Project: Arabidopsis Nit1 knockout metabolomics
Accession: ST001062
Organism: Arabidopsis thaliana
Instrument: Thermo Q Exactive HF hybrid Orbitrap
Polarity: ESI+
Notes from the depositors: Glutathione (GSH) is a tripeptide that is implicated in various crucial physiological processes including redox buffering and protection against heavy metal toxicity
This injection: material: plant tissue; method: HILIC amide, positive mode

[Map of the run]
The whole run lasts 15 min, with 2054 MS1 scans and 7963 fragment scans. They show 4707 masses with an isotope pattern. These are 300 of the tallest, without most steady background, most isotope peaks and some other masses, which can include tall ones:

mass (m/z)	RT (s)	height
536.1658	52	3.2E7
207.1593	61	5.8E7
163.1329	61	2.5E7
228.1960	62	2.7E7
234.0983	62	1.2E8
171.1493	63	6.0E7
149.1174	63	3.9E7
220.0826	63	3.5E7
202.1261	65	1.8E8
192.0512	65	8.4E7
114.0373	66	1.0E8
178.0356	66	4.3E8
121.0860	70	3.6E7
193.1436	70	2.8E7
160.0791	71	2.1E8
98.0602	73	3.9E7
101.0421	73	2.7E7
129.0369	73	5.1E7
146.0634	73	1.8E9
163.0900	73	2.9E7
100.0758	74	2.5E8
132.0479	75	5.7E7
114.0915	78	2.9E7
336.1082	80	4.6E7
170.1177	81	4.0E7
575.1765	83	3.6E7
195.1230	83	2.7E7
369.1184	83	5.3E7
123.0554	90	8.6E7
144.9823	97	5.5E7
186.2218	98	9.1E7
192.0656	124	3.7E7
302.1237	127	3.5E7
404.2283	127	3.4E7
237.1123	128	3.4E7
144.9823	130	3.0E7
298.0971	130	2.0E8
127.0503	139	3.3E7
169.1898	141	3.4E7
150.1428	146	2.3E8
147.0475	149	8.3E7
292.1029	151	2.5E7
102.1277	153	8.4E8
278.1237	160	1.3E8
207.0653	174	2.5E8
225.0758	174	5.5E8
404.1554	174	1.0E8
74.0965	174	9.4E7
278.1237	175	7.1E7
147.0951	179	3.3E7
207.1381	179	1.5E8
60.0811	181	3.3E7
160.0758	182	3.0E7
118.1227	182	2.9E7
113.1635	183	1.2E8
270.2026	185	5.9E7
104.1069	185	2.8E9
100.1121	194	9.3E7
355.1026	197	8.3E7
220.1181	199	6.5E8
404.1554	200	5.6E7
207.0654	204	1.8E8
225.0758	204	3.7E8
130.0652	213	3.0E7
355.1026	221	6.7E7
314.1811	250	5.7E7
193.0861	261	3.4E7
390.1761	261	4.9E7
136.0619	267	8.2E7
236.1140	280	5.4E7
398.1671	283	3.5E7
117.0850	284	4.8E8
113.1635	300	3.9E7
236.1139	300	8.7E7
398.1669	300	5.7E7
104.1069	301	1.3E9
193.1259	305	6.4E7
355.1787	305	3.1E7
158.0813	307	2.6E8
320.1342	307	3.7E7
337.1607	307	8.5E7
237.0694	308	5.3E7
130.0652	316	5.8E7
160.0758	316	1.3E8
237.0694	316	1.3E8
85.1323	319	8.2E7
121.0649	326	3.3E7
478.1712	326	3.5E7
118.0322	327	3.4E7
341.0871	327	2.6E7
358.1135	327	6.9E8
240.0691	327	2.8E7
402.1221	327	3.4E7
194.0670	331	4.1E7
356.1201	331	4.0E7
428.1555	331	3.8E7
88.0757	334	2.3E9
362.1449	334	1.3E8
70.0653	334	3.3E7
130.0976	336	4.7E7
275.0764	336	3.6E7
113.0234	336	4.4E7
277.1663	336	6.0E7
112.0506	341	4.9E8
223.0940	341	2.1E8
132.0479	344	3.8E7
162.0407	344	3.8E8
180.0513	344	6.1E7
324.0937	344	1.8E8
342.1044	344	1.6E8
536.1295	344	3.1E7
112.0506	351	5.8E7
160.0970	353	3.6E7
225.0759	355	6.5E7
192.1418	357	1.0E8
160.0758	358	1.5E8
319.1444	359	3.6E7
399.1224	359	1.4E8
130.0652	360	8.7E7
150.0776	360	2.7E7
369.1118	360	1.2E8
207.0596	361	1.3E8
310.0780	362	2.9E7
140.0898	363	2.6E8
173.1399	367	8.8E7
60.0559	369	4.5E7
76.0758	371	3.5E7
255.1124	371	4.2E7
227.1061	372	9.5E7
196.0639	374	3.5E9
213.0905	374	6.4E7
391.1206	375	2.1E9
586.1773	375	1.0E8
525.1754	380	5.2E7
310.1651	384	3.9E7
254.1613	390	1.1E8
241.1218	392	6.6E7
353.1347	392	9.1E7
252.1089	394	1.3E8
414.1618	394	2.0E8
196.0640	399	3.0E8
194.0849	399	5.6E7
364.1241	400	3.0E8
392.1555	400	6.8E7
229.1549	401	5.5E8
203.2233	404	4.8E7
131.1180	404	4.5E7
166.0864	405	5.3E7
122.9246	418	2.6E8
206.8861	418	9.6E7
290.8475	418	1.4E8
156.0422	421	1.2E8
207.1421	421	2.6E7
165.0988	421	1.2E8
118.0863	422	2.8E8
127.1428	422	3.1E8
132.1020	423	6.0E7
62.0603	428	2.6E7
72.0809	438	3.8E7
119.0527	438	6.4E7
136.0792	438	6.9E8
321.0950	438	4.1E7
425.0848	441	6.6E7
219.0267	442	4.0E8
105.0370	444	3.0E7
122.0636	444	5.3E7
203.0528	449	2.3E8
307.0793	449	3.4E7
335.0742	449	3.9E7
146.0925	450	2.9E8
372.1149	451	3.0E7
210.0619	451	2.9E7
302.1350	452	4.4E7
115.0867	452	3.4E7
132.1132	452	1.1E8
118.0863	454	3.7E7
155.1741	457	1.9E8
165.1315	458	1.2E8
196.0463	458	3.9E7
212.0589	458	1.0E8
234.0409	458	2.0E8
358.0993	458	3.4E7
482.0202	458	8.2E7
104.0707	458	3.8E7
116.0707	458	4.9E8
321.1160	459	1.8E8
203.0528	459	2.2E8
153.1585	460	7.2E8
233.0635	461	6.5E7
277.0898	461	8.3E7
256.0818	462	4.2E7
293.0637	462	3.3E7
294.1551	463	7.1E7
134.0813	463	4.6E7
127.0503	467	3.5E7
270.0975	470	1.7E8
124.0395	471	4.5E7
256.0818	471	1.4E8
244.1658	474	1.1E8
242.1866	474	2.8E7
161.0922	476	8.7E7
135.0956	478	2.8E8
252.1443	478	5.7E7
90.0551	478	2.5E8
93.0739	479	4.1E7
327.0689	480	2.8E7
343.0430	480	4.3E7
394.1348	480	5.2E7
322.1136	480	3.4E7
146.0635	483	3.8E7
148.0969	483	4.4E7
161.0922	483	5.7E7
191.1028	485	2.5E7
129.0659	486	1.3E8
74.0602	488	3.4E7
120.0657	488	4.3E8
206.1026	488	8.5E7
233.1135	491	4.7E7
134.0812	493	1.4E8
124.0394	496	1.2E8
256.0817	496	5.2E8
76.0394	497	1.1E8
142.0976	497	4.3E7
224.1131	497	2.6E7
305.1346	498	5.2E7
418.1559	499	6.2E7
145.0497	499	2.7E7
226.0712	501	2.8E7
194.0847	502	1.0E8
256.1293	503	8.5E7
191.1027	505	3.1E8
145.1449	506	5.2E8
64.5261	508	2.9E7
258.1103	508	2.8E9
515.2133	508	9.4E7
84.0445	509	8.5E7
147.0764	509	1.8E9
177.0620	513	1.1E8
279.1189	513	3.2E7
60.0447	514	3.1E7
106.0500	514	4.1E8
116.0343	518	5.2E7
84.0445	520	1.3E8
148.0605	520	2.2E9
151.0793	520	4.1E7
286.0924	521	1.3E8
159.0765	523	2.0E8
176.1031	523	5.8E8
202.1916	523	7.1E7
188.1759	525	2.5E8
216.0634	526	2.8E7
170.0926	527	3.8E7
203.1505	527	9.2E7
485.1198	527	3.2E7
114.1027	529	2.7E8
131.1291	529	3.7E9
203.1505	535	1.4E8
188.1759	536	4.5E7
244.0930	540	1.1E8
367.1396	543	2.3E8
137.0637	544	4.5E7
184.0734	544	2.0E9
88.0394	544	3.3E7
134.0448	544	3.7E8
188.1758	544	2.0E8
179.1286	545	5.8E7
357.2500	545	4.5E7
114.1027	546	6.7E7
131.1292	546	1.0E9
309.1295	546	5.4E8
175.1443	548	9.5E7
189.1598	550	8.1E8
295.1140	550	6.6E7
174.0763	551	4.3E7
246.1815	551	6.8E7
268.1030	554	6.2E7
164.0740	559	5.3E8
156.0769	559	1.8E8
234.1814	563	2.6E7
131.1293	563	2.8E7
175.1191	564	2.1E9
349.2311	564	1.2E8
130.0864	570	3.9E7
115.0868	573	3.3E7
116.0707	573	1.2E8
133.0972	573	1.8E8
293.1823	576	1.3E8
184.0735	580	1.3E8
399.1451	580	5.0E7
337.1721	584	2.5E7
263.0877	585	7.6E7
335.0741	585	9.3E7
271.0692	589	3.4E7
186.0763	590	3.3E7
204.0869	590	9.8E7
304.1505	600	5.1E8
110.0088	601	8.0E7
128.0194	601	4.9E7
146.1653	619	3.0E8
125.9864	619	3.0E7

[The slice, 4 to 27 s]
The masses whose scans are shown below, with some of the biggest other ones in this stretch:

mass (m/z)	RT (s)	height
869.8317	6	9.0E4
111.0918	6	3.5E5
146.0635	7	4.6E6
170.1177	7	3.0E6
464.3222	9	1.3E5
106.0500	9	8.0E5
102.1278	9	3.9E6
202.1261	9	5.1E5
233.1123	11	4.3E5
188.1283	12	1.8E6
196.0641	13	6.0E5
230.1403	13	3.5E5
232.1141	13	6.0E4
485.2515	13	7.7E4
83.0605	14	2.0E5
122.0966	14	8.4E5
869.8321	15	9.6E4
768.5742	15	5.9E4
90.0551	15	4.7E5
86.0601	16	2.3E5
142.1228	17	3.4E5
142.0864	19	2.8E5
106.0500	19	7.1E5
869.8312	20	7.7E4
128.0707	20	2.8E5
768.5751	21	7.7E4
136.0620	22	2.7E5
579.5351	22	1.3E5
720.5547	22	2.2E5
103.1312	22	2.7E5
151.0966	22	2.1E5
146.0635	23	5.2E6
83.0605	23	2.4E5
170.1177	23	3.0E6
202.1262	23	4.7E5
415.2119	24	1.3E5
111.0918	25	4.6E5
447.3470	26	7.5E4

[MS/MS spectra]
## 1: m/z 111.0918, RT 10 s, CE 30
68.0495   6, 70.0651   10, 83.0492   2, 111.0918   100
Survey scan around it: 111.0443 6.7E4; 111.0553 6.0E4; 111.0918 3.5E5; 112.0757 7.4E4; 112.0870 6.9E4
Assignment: Ion formula C6H11N2+; adduct and structure open.
Peaks:
68.0495: C4H6N+ (loss of C2H5N)
70.0651: C4H8N+ (loss of C2H3N)
111.0918: precursor

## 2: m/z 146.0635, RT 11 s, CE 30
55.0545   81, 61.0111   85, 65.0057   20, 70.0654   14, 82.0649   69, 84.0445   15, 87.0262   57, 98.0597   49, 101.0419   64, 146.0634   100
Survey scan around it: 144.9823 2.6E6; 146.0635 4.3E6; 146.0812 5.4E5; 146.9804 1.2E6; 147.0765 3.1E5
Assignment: Ion formula C6H12NOS+; adduct and structure open. Class: Sulfoxides.
Peaks:
55.0545: C4H7+ (loss of C2H5NOS)
61.0111: C2H5S+ (loss of C4H7NO)
65.0057: CH5OS+ (loss of C5H7N)
70.0654: C4H8N+ (loss of C2H4OS)
82.0649: C5H8N+ (loss of CH4OS)
84.0445: C4H6NO+ (loss of C2H6S)
87.0262: C4H7S+ (loss of C2H5NO)
98.0597: C5H8NO+ (loss of CH4S)
101.0419: C5H9S+ (loss of CH3NO)
146.0634: precursor

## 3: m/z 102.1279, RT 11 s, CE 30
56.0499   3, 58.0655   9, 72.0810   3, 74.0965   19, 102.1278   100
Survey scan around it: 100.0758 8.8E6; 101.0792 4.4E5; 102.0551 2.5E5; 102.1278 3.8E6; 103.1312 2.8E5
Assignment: C6H16N+; most likely C6H15N as [M+H]+. No structure assigned. Class: Organonitrogen compounds.
Peaks:
58.0655: C3H8N+ (loss of C3H8)
72.0810: C4H10N+ (loss of C2H6)
74.0965: C4H12N+ (loss of C2H4)
102.1278: precursor
Candidates for C6H15N [M+H]+, with the chance of each:
45% Triethylamine, CCN(CC)CC
55% not listed

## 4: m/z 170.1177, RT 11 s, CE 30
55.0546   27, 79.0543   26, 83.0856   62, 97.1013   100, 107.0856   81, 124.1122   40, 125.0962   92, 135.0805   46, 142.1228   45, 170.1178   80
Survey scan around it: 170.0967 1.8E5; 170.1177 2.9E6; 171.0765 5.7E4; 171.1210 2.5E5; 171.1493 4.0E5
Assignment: Ion formula C9H16NO2+; adduct and structure open.
Peaks:
55.0546: C4H7+
79.0543: C6H7+ (loss of C3H9NO2)
83.0856: C6H11+ (loss of C3H5NO2)
97.1013: C7H13+ (loss of C2H3NO2)
107.0856: C8H11+ (loss of CH5NO2)
124.1122: C8H14N+ (loss of CH2O2)
125.0962: C8H13O+ (loss of CH3NO)
135.0805: C9H11O+ (loss of H2O + NH3)
142.1228: C8H16NO+ (loss of CO)
170.1178: precursor

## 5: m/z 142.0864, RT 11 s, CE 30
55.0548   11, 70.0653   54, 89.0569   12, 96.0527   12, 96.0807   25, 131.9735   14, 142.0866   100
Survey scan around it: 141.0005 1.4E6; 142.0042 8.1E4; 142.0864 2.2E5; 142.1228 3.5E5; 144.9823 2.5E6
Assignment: Ion formula C7H12NO2+; adduct and structure open.
Peaks:
55.0548: C4H7+ (loss of C3H5NO2)
70.0653: C4H8N+ (loss of C3H4O2)
96.0807: C6H10N+ (loss of CH2O2)
142.0866: precursor

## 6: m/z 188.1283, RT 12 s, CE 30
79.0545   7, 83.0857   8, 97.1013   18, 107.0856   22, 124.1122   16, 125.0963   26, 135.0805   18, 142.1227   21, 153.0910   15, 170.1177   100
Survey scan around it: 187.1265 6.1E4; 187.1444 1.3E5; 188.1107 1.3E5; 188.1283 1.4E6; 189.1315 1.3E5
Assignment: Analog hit: Azelaic acid | O=C(O)CCCCCCCC(=O)O | [M+H]+ | delta -0.9840 | +HN -O. So [M+H]+ of C9H17NO3. The formula is firmer than the structure.
Peaks:
79.0545: C6H7+
83.0857: C6H11+
97.1013: C7H13+ (loss of C2H5NO3)
107.0856: C8H11+
124.1122: C8H14N+ (loss of CH2O2 + H2O)
125.0963: C8H13O+ (loss of CH5NO2)
135.0805: C9H11O+ (loss of 2 H2O + NH3)
142.1227: C8H16NO+ (loss of CH2O2)
153.0910: C9H13O2+ (loss of H2O + NH3)
170.1177: C9H16NO2+ (loss of H2O)

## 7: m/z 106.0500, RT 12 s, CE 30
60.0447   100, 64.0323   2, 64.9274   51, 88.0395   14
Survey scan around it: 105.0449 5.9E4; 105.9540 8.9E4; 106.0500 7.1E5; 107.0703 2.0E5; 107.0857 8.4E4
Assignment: C3H8NO3+; most likely C3H7NO3 as [M+H]+. No structure assigned. Class: Carboxylic acids and derivatives.
Peaks:
60.0447: C2H6NO+ (loss of CH2O2)
88.0395: C3H6NO2+ (loss of H2O)
Candidates for C3H7NO3 [M+H]+, with the chance of each:
41% SERINE, NC(CO)C(=O)O
59% not listed

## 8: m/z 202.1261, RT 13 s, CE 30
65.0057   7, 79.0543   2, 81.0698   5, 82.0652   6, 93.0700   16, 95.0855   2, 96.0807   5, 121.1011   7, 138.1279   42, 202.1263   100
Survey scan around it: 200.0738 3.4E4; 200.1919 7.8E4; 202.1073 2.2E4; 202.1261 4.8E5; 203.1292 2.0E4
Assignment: 9-methanesulfinylnonanenitrile, C10H19NOS, [M+H]+, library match (level 2). SMILES C(CCC#N)CCCCCS(C)=O Isomers are not excluded. Belongs to Organosulfur compounds / Sulfoxides.
Peaks:
79.0543: C6H7+
81.0698: C6H9+
82.0652: C5H8N+ from *CCCCC#N
93.0700: C7H9+
95.0855: C7H11+
96.0807: C6H10N+ from *CCCCCC#N
121.1011: C9H13+
138.1279: C9H16N+ from *CCCCCCCCC#N
202.1263: precursor

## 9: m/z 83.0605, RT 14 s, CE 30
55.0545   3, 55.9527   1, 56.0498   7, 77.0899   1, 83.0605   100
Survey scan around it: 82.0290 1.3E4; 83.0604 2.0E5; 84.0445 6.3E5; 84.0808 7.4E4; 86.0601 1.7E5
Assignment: C4H7N2+; most likely C4H6N2 as [M+H]+. No structure assigned. This scan alone may not settle the call.
Peaks:
56.0498: C3H6N+ (loss of HCN)
83.0605: precursor
Candidates for C4H6N2 [M+H]+, with the chance of each:
31% Fomepizole, Cc1cn[nH]c1
5% 2-Methylimidazole, Cc1ncc[nH]1
5% 1-Methylimidazole, Cn1ccnc1
59% not listed

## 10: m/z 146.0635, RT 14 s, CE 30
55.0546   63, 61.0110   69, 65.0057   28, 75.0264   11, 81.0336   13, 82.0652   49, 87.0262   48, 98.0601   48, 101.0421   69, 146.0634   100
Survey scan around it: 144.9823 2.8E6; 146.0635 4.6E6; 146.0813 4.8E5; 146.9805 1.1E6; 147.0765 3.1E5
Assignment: Ion formula C6H12NOS+; adduct and structure open. Class: Sulfoxides.
Peaks:
55.0546: C4H7+ (loss of C2H5NOS)
61.0110: C2H5S+ (loss of C4H7NO)
65.0057: CH5OS+ (loss of C5H7N)
75.0264: C3H7S+ (loss of C3H5NO)
81.0336: C5H5O+
82.0652: C5H8N+ (loss of CH4OS)
87.0262: C4H7S+ (loss of C2H5NO)
98.0601: C5H8NO+ (loss of CH4S)
101.0421: C5H9S+ (loss of CH3NO)
146.0634: precursor

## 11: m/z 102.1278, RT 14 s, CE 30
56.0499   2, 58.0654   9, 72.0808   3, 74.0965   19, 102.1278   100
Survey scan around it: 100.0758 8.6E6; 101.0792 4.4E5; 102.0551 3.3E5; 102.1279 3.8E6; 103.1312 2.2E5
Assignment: C6H16N+; most likely C6H15N as [M+H]+. No structure assigned. Class: Organonitrogen compounds.
Peaks:
58.0654: C3H8N+ (loss of C3H8)
72.0808: C4H10N+ (loss of C2H6)
74.0965: C4H12N+ (loss of C2H4)
102.1278: precursor
Candidates for C6H15N [M+H]+, with the chance of each:
45% Triethylamine, CCN(CC)CC
55% not listed

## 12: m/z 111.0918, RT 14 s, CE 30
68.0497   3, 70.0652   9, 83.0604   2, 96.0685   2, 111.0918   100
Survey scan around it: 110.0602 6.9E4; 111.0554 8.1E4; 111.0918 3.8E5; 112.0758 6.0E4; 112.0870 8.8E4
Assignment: Ion formula C6H11N2+; adduct and structure open.
Peaks:
68.0497: C4H6N+ (loss of C2H5N)
70.0652: C4H8N+ (loss of C2H3N)
83.0604: C4H7N2+ (loss of C2H4)
111.0918: precursor

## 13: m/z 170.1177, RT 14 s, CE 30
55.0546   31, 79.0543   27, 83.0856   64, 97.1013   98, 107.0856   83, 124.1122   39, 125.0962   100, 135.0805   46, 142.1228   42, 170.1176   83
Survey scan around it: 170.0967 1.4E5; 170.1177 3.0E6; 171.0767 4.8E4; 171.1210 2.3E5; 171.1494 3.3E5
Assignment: Ion formula C9H16NO2+; adduct and structure open.
Peaks:
55.0546: C4H7+
79.0543: C6H7+ (loss of C3H9NO2)
83.0856: C6H11+ (loss of C3H5NO2)
97.1013: C7H13+ (loss of C2H3NO2)
107.0856: C8H11+ (loss of CH5NO2)
124.1122: C8H14N+ (loss of CH2O2)
125.0962: C8H13O+ (loss of CH3NO)
135.0805: C9H11O+ (loss of H2O + NH3)
142.1228: C8H16NO+ (loss of CO)
170.1176: precursor

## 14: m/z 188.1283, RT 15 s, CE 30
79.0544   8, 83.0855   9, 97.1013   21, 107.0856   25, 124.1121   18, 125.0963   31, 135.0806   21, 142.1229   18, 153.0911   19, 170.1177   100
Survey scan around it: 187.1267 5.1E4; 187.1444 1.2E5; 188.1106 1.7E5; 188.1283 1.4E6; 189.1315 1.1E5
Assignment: C9H18NO3+; most likely C9H17NO3 as [M+H]+. No structure assigned. Class: Fatty Acyls.
Peaks:
79.0544: C6H7+
83.0855: C6H11+
97.1013: C7H13+ (loss of C2H5NO3)
107.0856: C8H11+
124.1121: C8H14N+ (loss of CH2O2 + H2O)
125.0963: C8H13O+ (loss of CH5NO2)
135.0806: C9H11O+ (loss of 2 H2O + NH3)
142.1229: C8H16NO+ (loss of CH2O2)
153.0911: C9H13O2+ (loss of H2O + NH3)
170.1177: C9H16NO2+ (loss of H2O)
Candidates for C9H17NO3 [M+H]+, with the chance of each:
35% 9-amino-9-oxononanoic acid, NC(=O)CCCCCCCC(=O)O
7% 8-amino-7-oxononanoic acid, CC(N)C(=O)CCCCCC(=O)O
5% 8-amino-2-methyl-8-oxooctanoic acid, CC(CCCCCC(N)=O)C(=O)O
53% not listed

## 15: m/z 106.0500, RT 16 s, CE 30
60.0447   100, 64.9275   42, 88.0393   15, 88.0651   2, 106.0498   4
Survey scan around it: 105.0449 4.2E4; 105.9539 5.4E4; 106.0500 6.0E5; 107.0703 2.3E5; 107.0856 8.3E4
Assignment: C3H8NO3+; most likely C3H7NO3 as [M+H]+. No structure assigned. Class: Carboxylic acids and derivatives.
Peaks:
60.0447: C2H6NO+ (loss of CH2O2)
88.0393: C3H6NO2+ (loss of H2O)
106.0498: precursor
Candidates for C3H7NO3 [M+H]+, with the chance of each:
41% SERINE, NC(CO)C(=O)O
59% not listed

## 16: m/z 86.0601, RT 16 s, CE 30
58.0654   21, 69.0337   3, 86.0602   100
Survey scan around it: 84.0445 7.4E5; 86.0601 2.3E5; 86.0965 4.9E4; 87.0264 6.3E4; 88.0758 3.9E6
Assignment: C4H8NO+; most likely C4H7NO as [M+H]+. No structure assigned.
Peaks:
58.0654: C3H8N+ (loss of CO)
69.0337: C4H5O+ (loss of NH3)
86.0602: precursor
Candidates for C4H7NO [M+H]+, with the chance of each:
17% 2-Pyrrolidinone, OC1=NCCC1
7% Methacrylamide, C=C(C)C(N)=O
5% 3-ethylaziridin-2-one, CCC1NC1=O
4% 3-iminobutan-2-one, CC(=N)C(C)=O
67% not listed

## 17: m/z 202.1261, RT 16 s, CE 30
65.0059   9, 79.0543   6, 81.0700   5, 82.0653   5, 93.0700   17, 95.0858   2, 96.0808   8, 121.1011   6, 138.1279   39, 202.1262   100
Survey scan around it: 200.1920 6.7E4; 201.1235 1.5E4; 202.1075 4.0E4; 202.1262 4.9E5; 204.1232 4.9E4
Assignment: [M+H]+, C10H19NOS, N#CCCCCCCCCS(C)=O, 9-methanesulfinylnonanenitrile [level 2]. Belongs to Sulfoxides.
Peaks:
79.0543: C6H7+
81.0700: C6H9+
82.0653: C5H8N+ from *CCCCC#N
93.0700: C7H9+
95.0858: C7H11+
96.0808: C6H10N+ from *CCCCCC#N
121.1011: C9H13+
138.1279: C9H16N+ from *CCCCCCCCC#N
202.1262: precursor

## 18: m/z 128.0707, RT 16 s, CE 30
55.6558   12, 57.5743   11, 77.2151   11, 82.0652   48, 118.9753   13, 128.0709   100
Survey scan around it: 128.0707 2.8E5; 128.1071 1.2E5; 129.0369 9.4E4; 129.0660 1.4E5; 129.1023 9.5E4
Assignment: Ion formula C6H10NO2+; adduct and structure open. This scan alone may not settle the call.
Peaks:
82.0652: C5H8N+ (loss of CH2O2)
128.0709: precursor
Candidates for C6H9NO2 [M+H]+, with the chance of each:
6% 2-azabicyclo[3.1.0]hexan-1-yl formate, O=COC12CC1CCN2
4% 3-ethenylmorpholin-2-one, C=CC1NCCOC1=O
90% not listed

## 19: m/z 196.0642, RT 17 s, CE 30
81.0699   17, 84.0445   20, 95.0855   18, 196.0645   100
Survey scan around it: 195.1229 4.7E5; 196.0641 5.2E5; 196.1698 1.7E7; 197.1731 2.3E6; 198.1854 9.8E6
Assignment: [M+H]+ of C6H13NO4S, probably MES, O=S(=O)(O)CCN1CCOCC1. This scan alone may not settle the call. The spectrum may be mixed.
Peaks:
81.0699: C6H9+
84.0445: C4H6NO+
196.0645: precursor
Candidates for C6H13NO4S [M+H]+, with the chance of each:
88% MES, O=S(=O)(O)CCN1CCOCC1
12% not listed

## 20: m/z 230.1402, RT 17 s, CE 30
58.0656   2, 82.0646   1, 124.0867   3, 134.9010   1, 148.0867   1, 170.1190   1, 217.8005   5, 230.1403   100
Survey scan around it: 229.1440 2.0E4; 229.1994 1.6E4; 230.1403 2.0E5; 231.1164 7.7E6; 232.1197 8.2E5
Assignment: Ion formula C12H16N5+; adduct and structure open. This scan alone may not settle the call.

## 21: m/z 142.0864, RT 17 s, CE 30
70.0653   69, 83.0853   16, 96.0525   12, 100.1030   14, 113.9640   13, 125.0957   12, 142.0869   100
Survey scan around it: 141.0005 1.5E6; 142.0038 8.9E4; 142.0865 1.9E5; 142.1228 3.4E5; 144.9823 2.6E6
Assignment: Ion formula C7H12NO2+; adduct and structure open.
Peaks:
70.0653: C4H8N+ (loss of C3H4O2)
83.0853: C6H11+ (loss of CHNO2)
142.0869: precursor

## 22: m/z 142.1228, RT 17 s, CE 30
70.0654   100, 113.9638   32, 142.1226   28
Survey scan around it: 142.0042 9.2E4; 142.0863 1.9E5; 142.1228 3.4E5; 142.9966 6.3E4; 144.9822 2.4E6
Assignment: Ion formula C8H16NO+; adduct and structure open.
Peaks:
70.0654: C4H8N+ (loss of C4H8O)
142.1226: precursor

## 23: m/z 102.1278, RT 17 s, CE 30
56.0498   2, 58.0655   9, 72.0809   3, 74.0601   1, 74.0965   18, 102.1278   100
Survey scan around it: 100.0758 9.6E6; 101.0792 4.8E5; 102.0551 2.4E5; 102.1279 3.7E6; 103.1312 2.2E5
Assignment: C6H16N+; most likely C6H15N as [M+H]+. No structure assigned. Class: Organonitrogen compounds.
Peaks:
58.0655: C3H8N+ (loss of C3H8)
72.0809: C4H10N+ (loss of C2H6)
74.0965: C4H12N+ (loss of C2H4)
102.1278: precursor
Candidates for C6H15N [M+H]+, with the chance of each:
45% Triethylamine, CCN(CC)CC
55% not listed

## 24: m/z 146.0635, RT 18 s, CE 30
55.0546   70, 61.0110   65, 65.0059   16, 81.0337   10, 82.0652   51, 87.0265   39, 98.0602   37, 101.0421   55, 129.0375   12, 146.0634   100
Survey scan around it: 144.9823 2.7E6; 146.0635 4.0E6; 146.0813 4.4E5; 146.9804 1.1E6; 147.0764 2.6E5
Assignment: Ion formula C6H12NOS+; adduct and structure open. Class: Sulfoxides.
Peaks:
55.0546: C4H7+ (loss of C2H5NOS)
61.0110: C2H5S+ (loss of C4H7NO)
65.0059: CH5OS+ (loss of C5H7N)
81.0337: C5H5O+
82.0652: C5H8N+ (loss of CH4OS)
87.0265: C4H7S+ (loss of C2H5NO)
98.0602: C5H8NO+ (loss of CH4S)
101.0421: C5H9S+ (loss of CH3NO)
129.0375: C6H9OS+ (loss of NH3)
146.0634: precursor

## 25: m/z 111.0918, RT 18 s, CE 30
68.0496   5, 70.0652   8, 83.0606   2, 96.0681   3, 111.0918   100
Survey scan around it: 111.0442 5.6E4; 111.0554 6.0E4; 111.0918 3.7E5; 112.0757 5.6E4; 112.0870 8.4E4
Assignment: Ion formula C6H11N2+; adduct and structure open.
Peaks:
68.0496: C4H6N+ (loss of C2H5N)
70.0652: C4H8N+ (loss of C2H3N)
83.0606: C4H7N2+ (loss of C2H4)
111.0918: precursor

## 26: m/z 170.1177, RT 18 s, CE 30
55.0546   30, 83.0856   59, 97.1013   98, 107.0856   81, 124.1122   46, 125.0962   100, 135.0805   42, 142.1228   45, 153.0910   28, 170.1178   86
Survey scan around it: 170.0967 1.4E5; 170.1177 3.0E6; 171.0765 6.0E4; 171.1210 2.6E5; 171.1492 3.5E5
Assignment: Ion formula C9H16NO2+; adduct and structure open.
Peaks:
55.0546: C4H7+
83.0856: C6H11+ (loss of C3H5NO2)
97.1013: C7H13+ (loss of C2H3NO2)
107.0856: C8H11+ (loss of CH5NO2)
124.1122: C8H14N+ (loss of CH2O2)
125.0962: C8H13O+ (loss of CH3NO)
135.0805: C9H11O+ (loss of H2O + NH3)
142.1228: C8H16NO+ (loss of CO)
153.0910: C9H13O2+ (loss of NH3)
170.1178: precursor

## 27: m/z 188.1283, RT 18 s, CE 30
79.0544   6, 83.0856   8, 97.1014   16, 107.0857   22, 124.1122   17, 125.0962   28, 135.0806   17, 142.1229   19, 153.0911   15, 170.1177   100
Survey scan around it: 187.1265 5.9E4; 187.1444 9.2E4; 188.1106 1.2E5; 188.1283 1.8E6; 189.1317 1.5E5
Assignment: C9H18NO3+; most likely C9H17NO3 as [M+H]+. No structure assigned. Class: Fatty Acyls.
Peaks:
79.0544: C6H7+
83.0856: C6H11+
97.1014: C7H13+ (loss of C2H5NO3)
107.0857: C8H11+
124.1122: C8H14N+ (loss of CH2O2 + H2O)
125.0962: C8H13O+ (loss of CH5NO2)
135.0806: C9H11O+ (loss of 2 H2O + NH3)
142.1229: C8H16NO+ (loss of CH2O2)
153.0911: C9H13O2+ (loss of H2O + NH3)
170.1177: C9H16NO2+ (loss of H2O)
Candidates for C9H17NO3 [M+H]+, with the chance of each:
35% 9-amino-9-oxononanoic acid, NC(=O)CCCCCCCC(=O)O
7% 8-amino-7-oxononanoic acid, CC(N)C(=O)CCCCCC(=O)O
5% 8-amino-2-methyl-8-oxooctanoic acid, CC(CCCCCC(N)=O)C(=O)O
53% not listed

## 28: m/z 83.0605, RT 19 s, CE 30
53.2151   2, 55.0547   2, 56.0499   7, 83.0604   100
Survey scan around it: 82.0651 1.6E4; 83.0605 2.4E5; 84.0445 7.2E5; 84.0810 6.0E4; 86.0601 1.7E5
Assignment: C4H7N2+; most likely C4H6N2 as [M+H]+. No structure assigned. This scan alone may not settle the call.
Peaks:
56.0499: C3H6N+ (loss of HCN)
83.0604: precursor
Candidates for C4H6N2 [M+H]+, with the chance of each:
31% Fomepizole, Cc1cn[nH]c1
5% 4-methylimidazole, Cc1cnc[nH]1
3% N-methylpyrazole, Cn1cccn1
3% 5-methyl-1H-pyrazole, Cc1ccn[nH]1
3% 1-Methylimidazole, Cn1ccnc1
55% not listed

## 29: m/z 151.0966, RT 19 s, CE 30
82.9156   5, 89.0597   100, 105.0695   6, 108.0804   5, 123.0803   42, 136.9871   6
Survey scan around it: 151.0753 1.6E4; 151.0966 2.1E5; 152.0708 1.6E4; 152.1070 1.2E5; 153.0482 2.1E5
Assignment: [M+H]+ of C6H14O4; best candidate, uncertain: Triethylene glycol, OCCOCCOCCO. Class: Organooxygen compounds.
Peaks:
89.0597: C4H9O2+ (loss of C2H6O2)
Candidates for C6H14O4 [M+H]+, with the chance of each:
67% Triethylene glycol, OCCOCCOCCO
33% not listed

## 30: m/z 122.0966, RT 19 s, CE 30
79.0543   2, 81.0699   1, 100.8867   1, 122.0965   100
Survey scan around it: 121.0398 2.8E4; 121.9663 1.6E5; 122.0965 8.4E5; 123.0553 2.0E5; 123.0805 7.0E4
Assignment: Ion formula C8H12N+; adduct and structure open.
Peaks:
79.0543: C6H7+ (loss of C2H5N)
81.0699: C6H9+ (loss of C2H3N)
122.0965: precursor

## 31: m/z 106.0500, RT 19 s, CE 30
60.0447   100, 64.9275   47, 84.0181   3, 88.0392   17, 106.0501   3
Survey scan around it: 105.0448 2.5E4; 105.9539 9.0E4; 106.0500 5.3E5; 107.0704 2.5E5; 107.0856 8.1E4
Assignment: C3H8NO3+; most likely C3H7NO3 as [M+H]+. No structure assigned. Class: Carboxylic acids and derivatives.
Peaks:
60.0447: C2H6NO+ (loss of CH2O2)
88.0392: C3H6NO2+ (loss of H2O)
106.0501: precursor
Candidates for C3H7NO3 [M+H]+, with the chance of each:
41% SERINE, NC(CO)C(=O)O
59% not listed

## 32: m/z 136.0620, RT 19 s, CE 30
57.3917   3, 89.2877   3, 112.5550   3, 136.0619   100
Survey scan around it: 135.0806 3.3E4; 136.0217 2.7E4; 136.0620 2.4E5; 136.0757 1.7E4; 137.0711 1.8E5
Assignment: Ion formula C5H6N5+; adduct and structure open. This scan alone may not settle the call.

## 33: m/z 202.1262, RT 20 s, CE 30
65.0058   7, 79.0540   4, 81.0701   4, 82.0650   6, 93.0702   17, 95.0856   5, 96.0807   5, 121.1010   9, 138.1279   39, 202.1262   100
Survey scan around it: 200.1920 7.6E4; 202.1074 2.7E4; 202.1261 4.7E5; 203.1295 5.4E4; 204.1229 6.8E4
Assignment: 9-methanesulfinylnonanenitrile, C[S+]([O-])CCCCCCCCC#N or a close isomer (C10H19NOS, [M+H]+). Class: Sulfoxides.
Peaks:
65.0058: CH5OS+
79.0540: C6H7+
81.0701: C6H9+
82.0650: C5H8N+
93.0702: C7H9+
95.0856: C7H11+
96.0807: C6H10N+
121.1010: C9H13+
138.1279: C9H16N+ (loss of CH4OS)
202.1262: precursor
Candidates for C10H19NOS [M+H]+, with the chance of each:
47% 9-methanesulfinylnonanenitrile, C[S+]([O-])CCCCCCCCC#N
53% not listed

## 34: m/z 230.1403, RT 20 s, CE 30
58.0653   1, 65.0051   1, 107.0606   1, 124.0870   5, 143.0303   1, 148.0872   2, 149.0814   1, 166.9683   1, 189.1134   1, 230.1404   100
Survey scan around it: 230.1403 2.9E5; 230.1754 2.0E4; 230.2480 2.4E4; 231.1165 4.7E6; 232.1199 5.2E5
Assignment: Ion formula C12H16N5+; adduct and structure open. Class: Diazines.
Peaks:
58.0653: C3H8N+
107.0606: C6H7N2+
124.0870: C6H10N3+
148.0872: C8H10N3+ (loss of C4H6N2)
149.0814: C7H9N4+ (loss of C5H7N)
189.1134: C10H13N4+ (loss of C2H3N)
230.1404: precursor

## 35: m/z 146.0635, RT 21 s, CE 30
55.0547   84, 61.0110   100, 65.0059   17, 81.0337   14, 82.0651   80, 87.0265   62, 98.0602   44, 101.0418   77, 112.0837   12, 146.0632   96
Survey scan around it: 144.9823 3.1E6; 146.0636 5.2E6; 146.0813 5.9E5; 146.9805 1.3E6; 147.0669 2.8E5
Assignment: Ion formula C6H12NOS+; adduct and structure open. Class: Sulfoxides.
Peaks:
55.0547: C4H7+ (loss of C2H5NOS)
61.0110: C2H5S+ (loss of C4H7NO)
65.0059: CH5OS+ (loss of C5H7N)
81.0337: C5H5O+
82.0651: C5H8N+ (loss of CH4OS)
87.0265: C4H7S+ (loss of C2H5NO)
98.0602: C5H8NO+ (loss of CH4S)
101.0418: C5H9S+ (loss of CH3NO)
146.0632: precursor

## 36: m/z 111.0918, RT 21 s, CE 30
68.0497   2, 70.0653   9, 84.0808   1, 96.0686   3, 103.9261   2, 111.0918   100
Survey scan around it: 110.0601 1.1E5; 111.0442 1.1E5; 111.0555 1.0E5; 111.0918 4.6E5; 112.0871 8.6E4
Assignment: Ion formula C6H11N2+; adduct and structure open.
Peaks:
68.0497: C4H6N+ (loss of C2H5N)
70.0653: C4H8N+ (loss of C2H3N)
84.0808: C5H10N+ (loss of HCN)
111.0918: precursor

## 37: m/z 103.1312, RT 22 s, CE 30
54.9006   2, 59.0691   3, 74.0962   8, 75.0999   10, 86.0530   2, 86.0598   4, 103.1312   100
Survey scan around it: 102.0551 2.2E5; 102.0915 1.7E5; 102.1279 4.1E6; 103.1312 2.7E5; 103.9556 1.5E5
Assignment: Ion formula C6H16N+; adduct and structure open. The selected precursor is its M+1 isotope peak.

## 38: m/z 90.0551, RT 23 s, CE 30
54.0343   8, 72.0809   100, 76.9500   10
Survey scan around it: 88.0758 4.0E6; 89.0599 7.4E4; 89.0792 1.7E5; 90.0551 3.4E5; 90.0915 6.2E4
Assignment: Tentative composition C3H8NO2+. Much of the strong signal is not assigned to this ion.

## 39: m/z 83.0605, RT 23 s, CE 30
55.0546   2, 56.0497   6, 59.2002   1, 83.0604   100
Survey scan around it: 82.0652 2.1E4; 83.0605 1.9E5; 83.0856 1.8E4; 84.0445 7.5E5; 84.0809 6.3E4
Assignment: C4H7N2+; most likely C4H6N2 as [M+H]+. No structure assigned.
Peaks:
56.0497: C3H6N+ (loss of HCN)
83.0604: precursor
Candidates for C4H6N2 [M+H]+, with the chance of each:
9% Fomepizole, Cc1cn[nH]c1
5% 4-methylimidazole, Cc1cnc[nH]1
4% N-methylpyrazole, Cn1cccn1
3% 5-methyl-1H-pyrazole, Cc1ccn[nH]1
3% 1-Methylimidazole, Cn1ccnc1
76% not listed

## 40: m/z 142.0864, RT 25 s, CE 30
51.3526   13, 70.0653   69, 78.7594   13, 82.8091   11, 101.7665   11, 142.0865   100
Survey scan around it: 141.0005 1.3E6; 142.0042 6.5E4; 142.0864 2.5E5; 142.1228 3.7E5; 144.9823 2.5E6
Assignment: Ion formula C7H12NO2+; adduct and structure open. This scan alone may not settle the call. The spectrum may be mixed.
Peaks:
70.0653: C4H8N+ (loss of C3H4O2)
142.0865: precursor
Candidates for C7H11NO2 [M+H]+, with the chance of each:
24% CC1OC(=O)C2CCCN12
76% not listed

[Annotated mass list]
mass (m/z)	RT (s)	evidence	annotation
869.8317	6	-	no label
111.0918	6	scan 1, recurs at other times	C6H11N2+ (perhaps background, or a peak's tail)
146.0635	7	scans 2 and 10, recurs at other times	C6H12NOS+ (perhaps background, or a peak's tail)
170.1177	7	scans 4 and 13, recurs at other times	C9H16NO2+ (perhaps background, or a peak's tail)
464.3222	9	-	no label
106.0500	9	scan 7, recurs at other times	probably C3H7NO3 [M+H]+ (perhaps background, or a peak's tail)
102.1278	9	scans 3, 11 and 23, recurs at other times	probably C6H15N [M+H]+ (perhaps background, or a peak's tail)
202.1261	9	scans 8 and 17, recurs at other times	putatively 9-methanesulfinylnonanenitrile, C10H19NOS [M+H]+ (perhaps background, or a peak's tail)
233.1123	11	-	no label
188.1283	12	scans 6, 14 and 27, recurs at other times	probably C9H17NO3 [M+H]+ (perhaps background, or a peak's tail)
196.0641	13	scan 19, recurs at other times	likely MES, C6H13NO4S [M+H]+ (the spectrum may be mixed), usually a lab contaminant (perhaps background, or a peak's tail)
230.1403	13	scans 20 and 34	probably C12H16N5+
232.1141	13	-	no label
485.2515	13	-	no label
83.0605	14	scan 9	probably C4H6N2 [M+H]+
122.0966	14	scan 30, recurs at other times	C8H12N+ (perhaps background, or a peak's tail)
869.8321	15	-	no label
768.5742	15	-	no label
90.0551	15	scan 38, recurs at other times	tentatively C3H8NO2+ (the spectrum may be mixed) (perhaps background, or a peak's tail)
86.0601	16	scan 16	probably C4H7NO [M+H]+
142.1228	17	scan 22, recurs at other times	C8H16NO+ (perhaps background, or a peak's tail)
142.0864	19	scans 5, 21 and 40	C7H12NO2+
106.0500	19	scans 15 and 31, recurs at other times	probably C3H7NO3 [M+H]+ (perhaps background, or a peak's tail)
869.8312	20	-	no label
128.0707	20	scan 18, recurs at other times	probably C6H10NO2+ (perhaps background, or a peak's tail)
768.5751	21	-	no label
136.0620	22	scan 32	probably C5H6N5+
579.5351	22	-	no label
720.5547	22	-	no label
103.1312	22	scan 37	perhaps an isotope peak of C6H16N+
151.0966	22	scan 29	tentatively Triethylene glycol, C6H14O4 [M+H]+, usually a lab contaminant
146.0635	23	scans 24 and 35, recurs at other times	C6H12NOS+ (perhaps background, or a peak's tail)
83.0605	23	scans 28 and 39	probably C4H6N2 [M+H]+
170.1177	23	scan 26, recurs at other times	C9H16NO2+ (perhaps background, or a peak's tail)
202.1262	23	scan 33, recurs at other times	9-methanesulfinylnonanenitrile or an isomer, C10H19NOS [M+H]+ (perhaps background, or a peak's tail)
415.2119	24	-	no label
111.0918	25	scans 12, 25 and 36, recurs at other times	C6H11N2+ (perhaps background, or a peak's tail)
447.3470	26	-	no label